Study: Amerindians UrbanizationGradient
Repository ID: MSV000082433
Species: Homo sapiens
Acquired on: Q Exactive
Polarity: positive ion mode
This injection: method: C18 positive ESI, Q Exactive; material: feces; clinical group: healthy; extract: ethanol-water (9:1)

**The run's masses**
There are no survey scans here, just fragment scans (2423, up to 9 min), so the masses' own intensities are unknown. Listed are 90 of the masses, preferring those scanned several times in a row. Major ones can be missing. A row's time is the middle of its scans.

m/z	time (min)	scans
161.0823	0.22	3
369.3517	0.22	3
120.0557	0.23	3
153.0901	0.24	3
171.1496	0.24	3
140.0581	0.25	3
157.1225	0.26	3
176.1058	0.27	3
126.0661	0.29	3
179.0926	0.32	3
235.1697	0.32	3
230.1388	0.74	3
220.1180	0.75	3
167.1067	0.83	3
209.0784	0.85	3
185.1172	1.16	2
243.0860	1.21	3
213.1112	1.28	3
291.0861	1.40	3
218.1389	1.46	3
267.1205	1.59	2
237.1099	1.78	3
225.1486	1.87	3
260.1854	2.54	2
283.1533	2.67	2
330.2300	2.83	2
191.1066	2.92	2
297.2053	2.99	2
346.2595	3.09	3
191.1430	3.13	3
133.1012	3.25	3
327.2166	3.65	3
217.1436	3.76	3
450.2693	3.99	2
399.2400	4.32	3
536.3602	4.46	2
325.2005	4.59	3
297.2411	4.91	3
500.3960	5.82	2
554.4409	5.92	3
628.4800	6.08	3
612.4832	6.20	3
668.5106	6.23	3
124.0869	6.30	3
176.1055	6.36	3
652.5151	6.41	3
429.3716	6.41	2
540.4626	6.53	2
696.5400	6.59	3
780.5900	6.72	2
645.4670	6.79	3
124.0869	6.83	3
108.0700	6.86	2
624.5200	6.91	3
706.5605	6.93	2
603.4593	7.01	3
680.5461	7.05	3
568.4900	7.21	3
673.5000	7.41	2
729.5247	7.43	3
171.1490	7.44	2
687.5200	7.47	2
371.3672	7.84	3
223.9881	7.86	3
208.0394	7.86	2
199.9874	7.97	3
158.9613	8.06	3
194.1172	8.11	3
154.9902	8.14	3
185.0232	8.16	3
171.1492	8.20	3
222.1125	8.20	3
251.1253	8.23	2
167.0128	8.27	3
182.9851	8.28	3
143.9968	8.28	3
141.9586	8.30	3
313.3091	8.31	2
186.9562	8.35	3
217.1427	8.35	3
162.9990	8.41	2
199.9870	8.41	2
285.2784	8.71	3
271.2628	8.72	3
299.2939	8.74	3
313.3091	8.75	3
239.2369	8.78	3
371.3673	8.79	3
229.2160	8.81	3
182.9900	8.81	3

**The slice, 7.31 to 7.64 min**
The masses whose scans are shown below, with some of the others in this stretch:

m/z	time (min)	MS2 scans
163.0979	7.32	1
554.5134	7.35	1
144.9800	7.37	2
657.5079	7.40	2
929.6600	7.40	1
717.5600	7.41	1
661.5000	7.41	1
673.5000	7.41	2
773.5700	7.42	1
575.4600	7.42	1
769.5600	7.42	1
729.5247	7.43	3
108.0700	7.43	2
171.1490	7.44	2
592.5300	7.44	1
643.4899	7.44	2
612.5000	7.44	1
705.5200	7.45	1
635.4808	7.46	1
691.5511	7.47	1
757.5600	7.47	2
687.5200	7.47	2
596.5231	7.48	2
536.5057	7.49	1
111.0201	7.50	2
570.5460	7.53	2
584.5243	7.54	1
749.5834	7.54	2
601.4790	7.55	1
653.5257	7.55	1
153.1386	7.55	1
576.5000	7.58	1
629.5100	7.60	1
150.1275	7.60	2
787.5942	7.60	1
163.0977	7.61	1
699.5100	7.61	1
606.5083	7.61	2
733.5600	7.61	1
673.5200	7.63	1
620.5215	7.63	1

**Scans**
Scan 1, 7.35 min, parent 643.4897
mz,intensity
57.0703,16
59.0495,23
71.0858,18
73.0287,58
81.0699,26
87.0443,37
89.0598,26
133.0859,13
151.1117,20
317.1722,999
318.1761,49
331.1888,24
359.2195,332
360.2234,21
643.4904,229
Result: Tentative formulas, best first: C35H67N2O8+, score 0.54. Under C35H67N2O8+: fragment formulas: 359.2195 C17H31N2O6+, 317.1722 C14H25N2O6+, 73.0287 C3H5O2+.

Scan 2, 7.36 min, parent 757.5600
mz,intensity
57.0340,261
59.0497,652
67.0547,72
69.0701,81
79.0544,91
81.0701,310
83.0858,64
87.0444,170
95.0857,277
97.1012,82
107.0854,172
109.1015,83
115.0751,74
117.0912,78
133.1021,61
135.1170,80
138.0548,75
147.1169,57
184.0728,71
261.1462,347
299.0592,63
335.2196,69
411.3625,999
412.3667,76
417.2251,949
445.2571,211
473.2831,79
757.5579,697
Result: Tentative composition C44H78NaO8+. This ion alone may not settle the call. Estimated probability 0.67.
Annotated peaks:
- 57.0340 C3H5O+
- 59.0497 C3H7O+
- 67.0547 C5H7+
- 69.0701 C5H9+
- 79.0544 C6H7+
- 81.0701 C6H9+
- 83.0858 C6H11+
- 87.0444 C4H7O2+
- 95.0857 C7H11+
- 97.1012 C7H13+
- 107.0854 C8H11+
- 109.1015 C8H13+
- 115.0751 C6H11O2+
- 117.0912 C6H13O2+
- 147.1169 C11H15+
- 261.1462 C14H22NaO3+
- 335.2196 C18H32NaO4+
- 417.2251 C22H34NaO6+
- 445.2571 C24H38NaO6+
- 757.5579 precursor

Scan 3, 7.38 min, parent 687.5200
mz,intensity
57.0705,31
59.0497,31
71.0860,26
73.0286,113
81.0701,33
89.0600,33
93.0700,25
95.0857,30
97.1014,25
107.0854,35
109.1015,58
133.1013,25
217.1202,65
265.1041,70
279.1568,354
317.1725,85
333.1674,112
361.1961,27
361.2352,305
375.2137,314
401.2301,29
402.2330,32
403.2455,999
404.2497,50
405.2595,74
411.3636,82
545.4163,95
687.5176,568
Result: Low-mass fragments fit 109.1015 C8H13+, 73.0286 C3H5O2+.

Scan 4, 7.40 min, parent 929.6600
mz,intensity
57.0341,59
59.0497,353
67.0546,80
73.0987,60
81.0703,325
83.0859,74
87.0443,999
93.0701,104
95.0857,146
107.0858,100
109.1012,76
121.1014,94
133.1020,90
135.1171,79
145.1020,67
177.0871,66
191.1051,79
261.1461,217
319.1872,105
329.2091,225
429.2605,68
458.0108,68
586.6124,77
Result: Low-mass fragments fit 145.1020 C11H13+, 109.1012 C8H13+, 107.0858 C8H11+, 95.0857 C7H11+, 93.0701 C7H9+, 87.0443 C4H7O2+, 83.0859 C6H11+, 81.0703 C6H9+, 67.0546 C5H7+, 59.0497 C3H7O+, 57.0341 C3H5O+.

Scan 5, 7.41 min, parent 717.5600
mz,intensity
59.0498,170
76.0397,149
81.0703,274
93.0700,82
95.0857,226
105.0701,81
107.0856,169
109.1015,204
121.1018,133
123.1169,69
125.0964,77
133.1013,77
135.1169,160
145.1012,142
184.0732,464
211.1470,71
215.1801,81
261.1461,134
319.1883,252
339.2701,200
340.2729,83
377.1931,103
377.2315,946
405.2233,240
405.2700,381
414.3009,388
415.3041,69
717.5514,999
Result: Low-mass fragments fit 145.1012 C11H13+, 123.1169 C9H15+, 109.1015 C8H13+, 107.0856 C8H11+, 105.0701 C8H9+, 95.0857 C7H11+, 93.0700 C7H9+, 81.0703 C6H9+, 76.0397 C2H6NO2+, 59.0498 C3H7O+.

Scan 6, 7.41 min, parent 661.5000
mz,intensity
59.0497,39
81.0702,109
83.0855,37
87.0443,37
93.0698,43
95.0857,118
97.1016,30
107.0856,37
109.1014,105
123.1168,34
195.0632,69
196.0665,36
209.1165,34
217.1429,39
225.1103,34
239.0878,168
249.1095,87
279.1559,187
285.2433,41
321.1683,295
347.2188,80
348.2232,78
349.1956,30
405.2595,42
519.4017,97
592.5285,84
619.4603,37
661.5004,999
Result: Low-mass fragments fit 123.1168 C9H15+, 109.1014 C8H13+, 107.0856 C8H11+, 97.1016 C7H13+, 95.0857 C7H11+, 93.0698 C7H9+, 87.0443 C4H7O2+, 83.0855 C6H11+, 81.0702 C6H9+, 59.0497 C3H7O+.

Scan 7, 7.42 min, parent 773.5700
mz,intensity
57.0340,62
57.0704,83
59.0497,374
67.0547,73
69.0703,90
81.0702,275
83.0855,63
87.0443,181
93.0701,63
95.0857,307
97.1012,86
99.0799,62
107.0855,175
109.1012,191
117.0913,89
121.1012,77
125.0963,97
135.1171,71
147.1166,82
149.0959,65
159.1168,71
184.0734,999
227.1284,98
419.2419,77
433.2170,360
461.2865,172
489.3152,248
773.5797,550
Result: Low-mass fragments fit 159.1168 C12H15+, 147.1166 C11H15+, 117.0913 C6H13O2+, 109.1012 C8H13+, 107.0855 C8H11+, 97.1012 C7H13+, 95.0857 C7H11+, 93.0701 C7H9+, 87.0443 C4H7O2+, 83.0855 C6H11+, 81.0702 C6H9+, 69.0703 C5H9+, 67.0547 C5H7+, 59.0497 C3H7O+, 57.0704 C4H9+, 57.0340 C3H5O+.

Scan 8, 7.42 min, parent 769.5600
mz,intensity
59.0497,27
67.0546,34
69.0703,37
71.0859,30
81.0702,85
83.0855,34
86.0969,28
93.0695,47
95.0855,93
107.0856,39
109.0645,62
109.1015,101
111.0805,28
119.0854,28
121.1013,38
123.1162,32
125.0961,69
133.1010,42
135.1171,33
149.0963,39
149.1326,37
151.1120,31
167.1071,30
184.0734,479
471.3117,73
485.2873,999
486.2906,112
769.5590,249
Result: Low-mass fragments fit 109.1015 C8H13+, 95.0855 C7H11+, 81.0702 C6H9+.

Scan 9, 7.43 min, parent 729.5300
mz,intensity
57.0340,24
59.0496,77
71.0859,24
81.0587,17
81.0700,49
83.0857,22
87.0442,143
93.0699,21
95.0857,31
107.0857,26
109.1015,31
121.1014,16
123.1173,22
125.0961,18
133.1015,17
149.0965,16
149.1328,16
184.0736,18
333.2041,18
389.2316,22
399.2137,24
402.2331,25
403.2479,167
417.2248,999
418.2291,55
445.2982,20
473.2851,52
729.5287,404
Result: Low-mass fragments fit 87.0442 C4H7O2+, 59.0496 C3H7O+.

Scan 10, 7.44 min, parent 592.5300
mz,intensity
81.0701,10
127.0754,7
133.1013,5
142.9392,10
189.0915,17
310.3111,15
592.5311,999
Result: The ion is C35H71NNaO4+. This ion alone may not settle the call. Estimated probability 0.96.
Annotated peaks:
- 81.0701 C6H9+
- 127.0754 C7H11O2+
- 310.3111 C20H40NO+
- 592.5311 precursor

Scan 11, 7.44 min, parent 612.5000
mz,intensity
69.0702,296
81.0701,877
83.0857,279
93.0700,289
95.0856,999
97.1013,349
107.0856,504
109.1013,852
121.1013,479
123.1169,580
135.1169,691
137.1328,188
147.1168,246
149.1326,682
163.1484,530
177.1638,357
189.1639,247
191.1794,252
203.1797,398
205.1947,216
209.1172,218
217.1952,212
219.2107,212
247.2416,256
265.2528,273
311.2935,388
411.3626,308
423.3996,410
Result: Tentative formulas, best first: C39H66NO4+, score 0.63. If right, neutral C39H62O4, [M+NH4]+. Under C39H66NO4+: assigned ions: 423.3996 C31H51+, 411.3626 C29H47O+, 311.2935 C20H39O2+, 265.2528 C18H33O+, 247.2416 C18H31+, 219.2107 C16H27+, 217.1952 C16H25+, 209.1172 C12H17O3+, 205.1947 C15H25+, 203.1797 C15H23+, 191.1794 C14H23+, 189.1639 C14H21+, 177.1638 C13H21+, 163.1484 C12H19+, 149.1326 C11H17+, 147.1168 C11H15+, 137.1328 C10H17+, 123.1169 C9H15+, 109.1013 C8H13+, 107.0856 C8H11+, 97.1013 C7H13+, 95.0856 C7H11+, 93.0700 C7H9+, 83.0857 C6H11+, 81.0701 C6H9+, 69.0702 C5H9+.

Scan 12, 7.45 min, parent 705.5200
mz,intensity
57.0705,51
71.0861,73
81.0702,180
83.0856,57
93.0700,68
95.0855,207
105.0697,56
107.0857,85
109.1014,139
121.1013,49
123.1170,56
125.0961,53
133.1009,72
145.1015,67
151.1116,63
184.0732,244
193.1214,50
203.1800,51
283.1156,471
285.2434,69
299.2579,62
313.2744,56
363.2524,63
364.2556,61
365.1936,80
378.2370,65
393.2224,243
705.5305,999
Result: Low-mass fragments fit 145.1015 C11H13+, 123.1170 C9H15+, 109.1014 C8H13+, 107.0857 C8H11+, 105.0697 C8H9+, 95.0855 C7H11+, 93.0700 C7H9+, 83.0856 C6H11+, 81.0702 C6H9+, 71.0861 C5H11+, 57.0705 C4H9+.

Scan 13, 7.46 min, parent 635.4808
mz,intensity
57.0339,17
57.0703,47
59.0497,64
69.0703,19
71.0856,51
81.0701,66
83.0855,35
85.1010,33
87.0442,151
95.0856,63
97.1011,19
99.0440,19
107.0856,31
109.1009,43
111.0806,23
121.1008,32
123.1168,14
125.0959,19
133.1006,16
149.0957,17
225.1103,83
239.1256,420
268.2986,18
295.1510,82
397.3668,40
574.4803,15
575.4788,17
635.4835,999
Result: Low-mass fragments fit 109.1009 C8H13+, 107.0856 C8H11+, 95.0856 C7H11+, 87.0442 C4H7O2+, 85.1010 C6H13+, 83.0855 C6H11+, 81.0701 C6H9+, 71.0856 C5H11+, 59.0497 C3H7O+, 57.0703 C4H9+.

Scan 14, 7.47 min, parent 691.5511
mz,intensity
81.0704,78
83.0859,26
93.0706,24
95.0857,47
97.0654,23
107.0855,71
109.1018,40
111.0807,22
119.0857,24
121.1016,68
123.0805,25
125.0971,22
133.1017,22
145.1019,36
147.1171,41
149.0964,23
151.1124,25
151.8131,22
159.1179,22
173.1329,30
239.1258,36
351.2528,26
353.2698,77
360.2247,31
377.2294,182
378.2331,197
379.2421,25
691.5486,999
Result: Low-mass fragments fit 173.1329 C13H17+, 159.1179 C12H15+, 151.1124 C10H15O+, 149.0964 C10H13O+, 147.1171 C11H15+, 145.1019 C11H13+, 119.0857 C9H11+, 111.0807 C7H11O+, 109.1018 C8H13+, 107.0855 C8H11+, 97.0654 C6H9O+, 95.0857 C7H11+, 93.0706 C7H9+, 83.0859 C6H11+, 81.0704 C6H9+.

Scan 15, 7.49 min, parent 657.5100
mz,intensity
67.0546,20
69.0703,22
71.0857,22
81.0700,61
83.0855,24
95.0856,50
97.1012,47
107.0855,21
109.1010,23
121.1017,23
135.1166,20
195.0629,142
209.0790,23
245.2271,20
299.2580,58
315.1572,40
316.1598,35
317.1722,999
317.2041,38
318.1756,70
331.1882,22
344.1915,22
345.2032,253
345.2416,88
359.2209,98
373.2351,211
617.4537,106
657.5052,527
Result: Low-mass fragments fit 95.0856 C7H11+, 81.0700 C6H9+.

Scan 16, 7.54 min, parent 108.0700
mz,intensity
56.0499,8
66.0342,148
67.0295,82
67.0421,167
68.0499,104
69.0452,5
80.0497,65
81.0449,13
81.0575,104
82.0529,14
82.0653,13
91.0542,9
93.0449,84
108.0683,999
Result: Low-mass fragments fit 93.0449 C5H5N2+, 81.0449 C4H5N2+, 80.0497 C5H6N+, 68.0499 C4H6N+, 67.0295 C3H3N2+, 66.0342 C4H4N+.

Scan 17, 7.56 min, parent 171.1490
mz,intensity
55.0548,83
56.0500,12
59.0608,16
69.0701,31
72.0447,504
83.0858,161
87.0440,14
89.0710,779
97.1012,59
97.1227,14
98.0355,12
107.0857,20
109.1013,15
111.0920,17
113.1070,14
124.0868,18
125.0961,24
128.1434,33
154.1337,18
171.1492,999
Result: Likely formula C9H18N2O ([M+H]+, ion C9H19N2O+). Estimated probability 0.89.
Possible structures for C9H18N2O [M+H]+ (probability):
- 28% 3-Cyclohexyl-1,1-dimethylurea, CN(C)C(=O)NC1CCCCC1
- 72% other
Annotated peaks:
- 55.0548 C4H7+
- 72.0447 C3H6NO+
- 83.0858 C6H11+
- 89.0710 C3H9N2O+
- 97.1012 C7H13+
- 128.1434 C8H18N+
- 171.1492 precursor

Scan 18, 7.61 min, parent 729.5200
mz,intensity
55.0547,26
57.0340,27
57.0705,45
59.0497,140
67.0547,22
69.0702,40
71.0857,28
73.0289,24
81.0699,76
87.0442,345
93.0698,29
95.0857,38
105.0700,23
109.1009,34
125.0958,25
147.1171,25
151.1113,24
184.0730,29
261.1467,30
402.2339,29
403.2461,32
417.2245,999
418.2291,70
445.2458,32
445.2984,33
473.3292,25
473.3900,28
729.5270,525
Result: Low-mass fragments fit 87.0442 C4H7O2+, 81.0699 C6H9+, 59.0497 C3H7O+.

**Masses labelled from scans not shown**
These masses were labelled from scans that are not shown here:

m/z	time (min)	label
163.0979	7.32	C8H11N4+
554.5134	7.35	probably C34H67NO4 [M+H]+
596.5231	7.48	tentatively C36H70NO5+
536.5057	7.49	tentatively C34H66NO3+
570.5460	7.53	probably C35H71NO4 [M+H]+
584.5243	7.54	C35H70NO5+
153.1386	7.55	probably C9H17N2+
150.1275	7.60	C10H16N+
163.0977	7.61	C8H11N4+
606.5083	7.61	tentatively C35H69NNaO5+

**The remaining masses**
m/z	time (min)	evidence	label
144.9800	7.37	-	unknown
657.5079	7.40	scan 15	unknown
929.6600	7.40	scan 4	unknown
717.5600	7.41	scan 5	unknown
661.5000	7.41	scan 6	unknown
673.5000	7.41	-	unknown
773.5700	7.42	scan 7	unknown
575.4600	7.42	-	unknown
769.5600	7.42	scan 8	unknown
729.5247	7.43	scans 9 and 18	unknown
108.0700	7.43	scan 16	unknown
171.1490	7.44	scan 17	probably C9H18N2O [M+H]+
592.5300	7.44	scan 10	probably C35H71NNaO4+
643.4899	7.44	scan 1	unknown
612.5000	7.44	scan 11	unknown
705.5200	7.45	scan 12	unknown
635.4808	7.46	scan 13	unknown
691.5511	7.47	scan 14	unknown
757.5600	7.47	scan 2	tentatively C44H78NaO8+
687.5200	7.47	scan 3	unknown
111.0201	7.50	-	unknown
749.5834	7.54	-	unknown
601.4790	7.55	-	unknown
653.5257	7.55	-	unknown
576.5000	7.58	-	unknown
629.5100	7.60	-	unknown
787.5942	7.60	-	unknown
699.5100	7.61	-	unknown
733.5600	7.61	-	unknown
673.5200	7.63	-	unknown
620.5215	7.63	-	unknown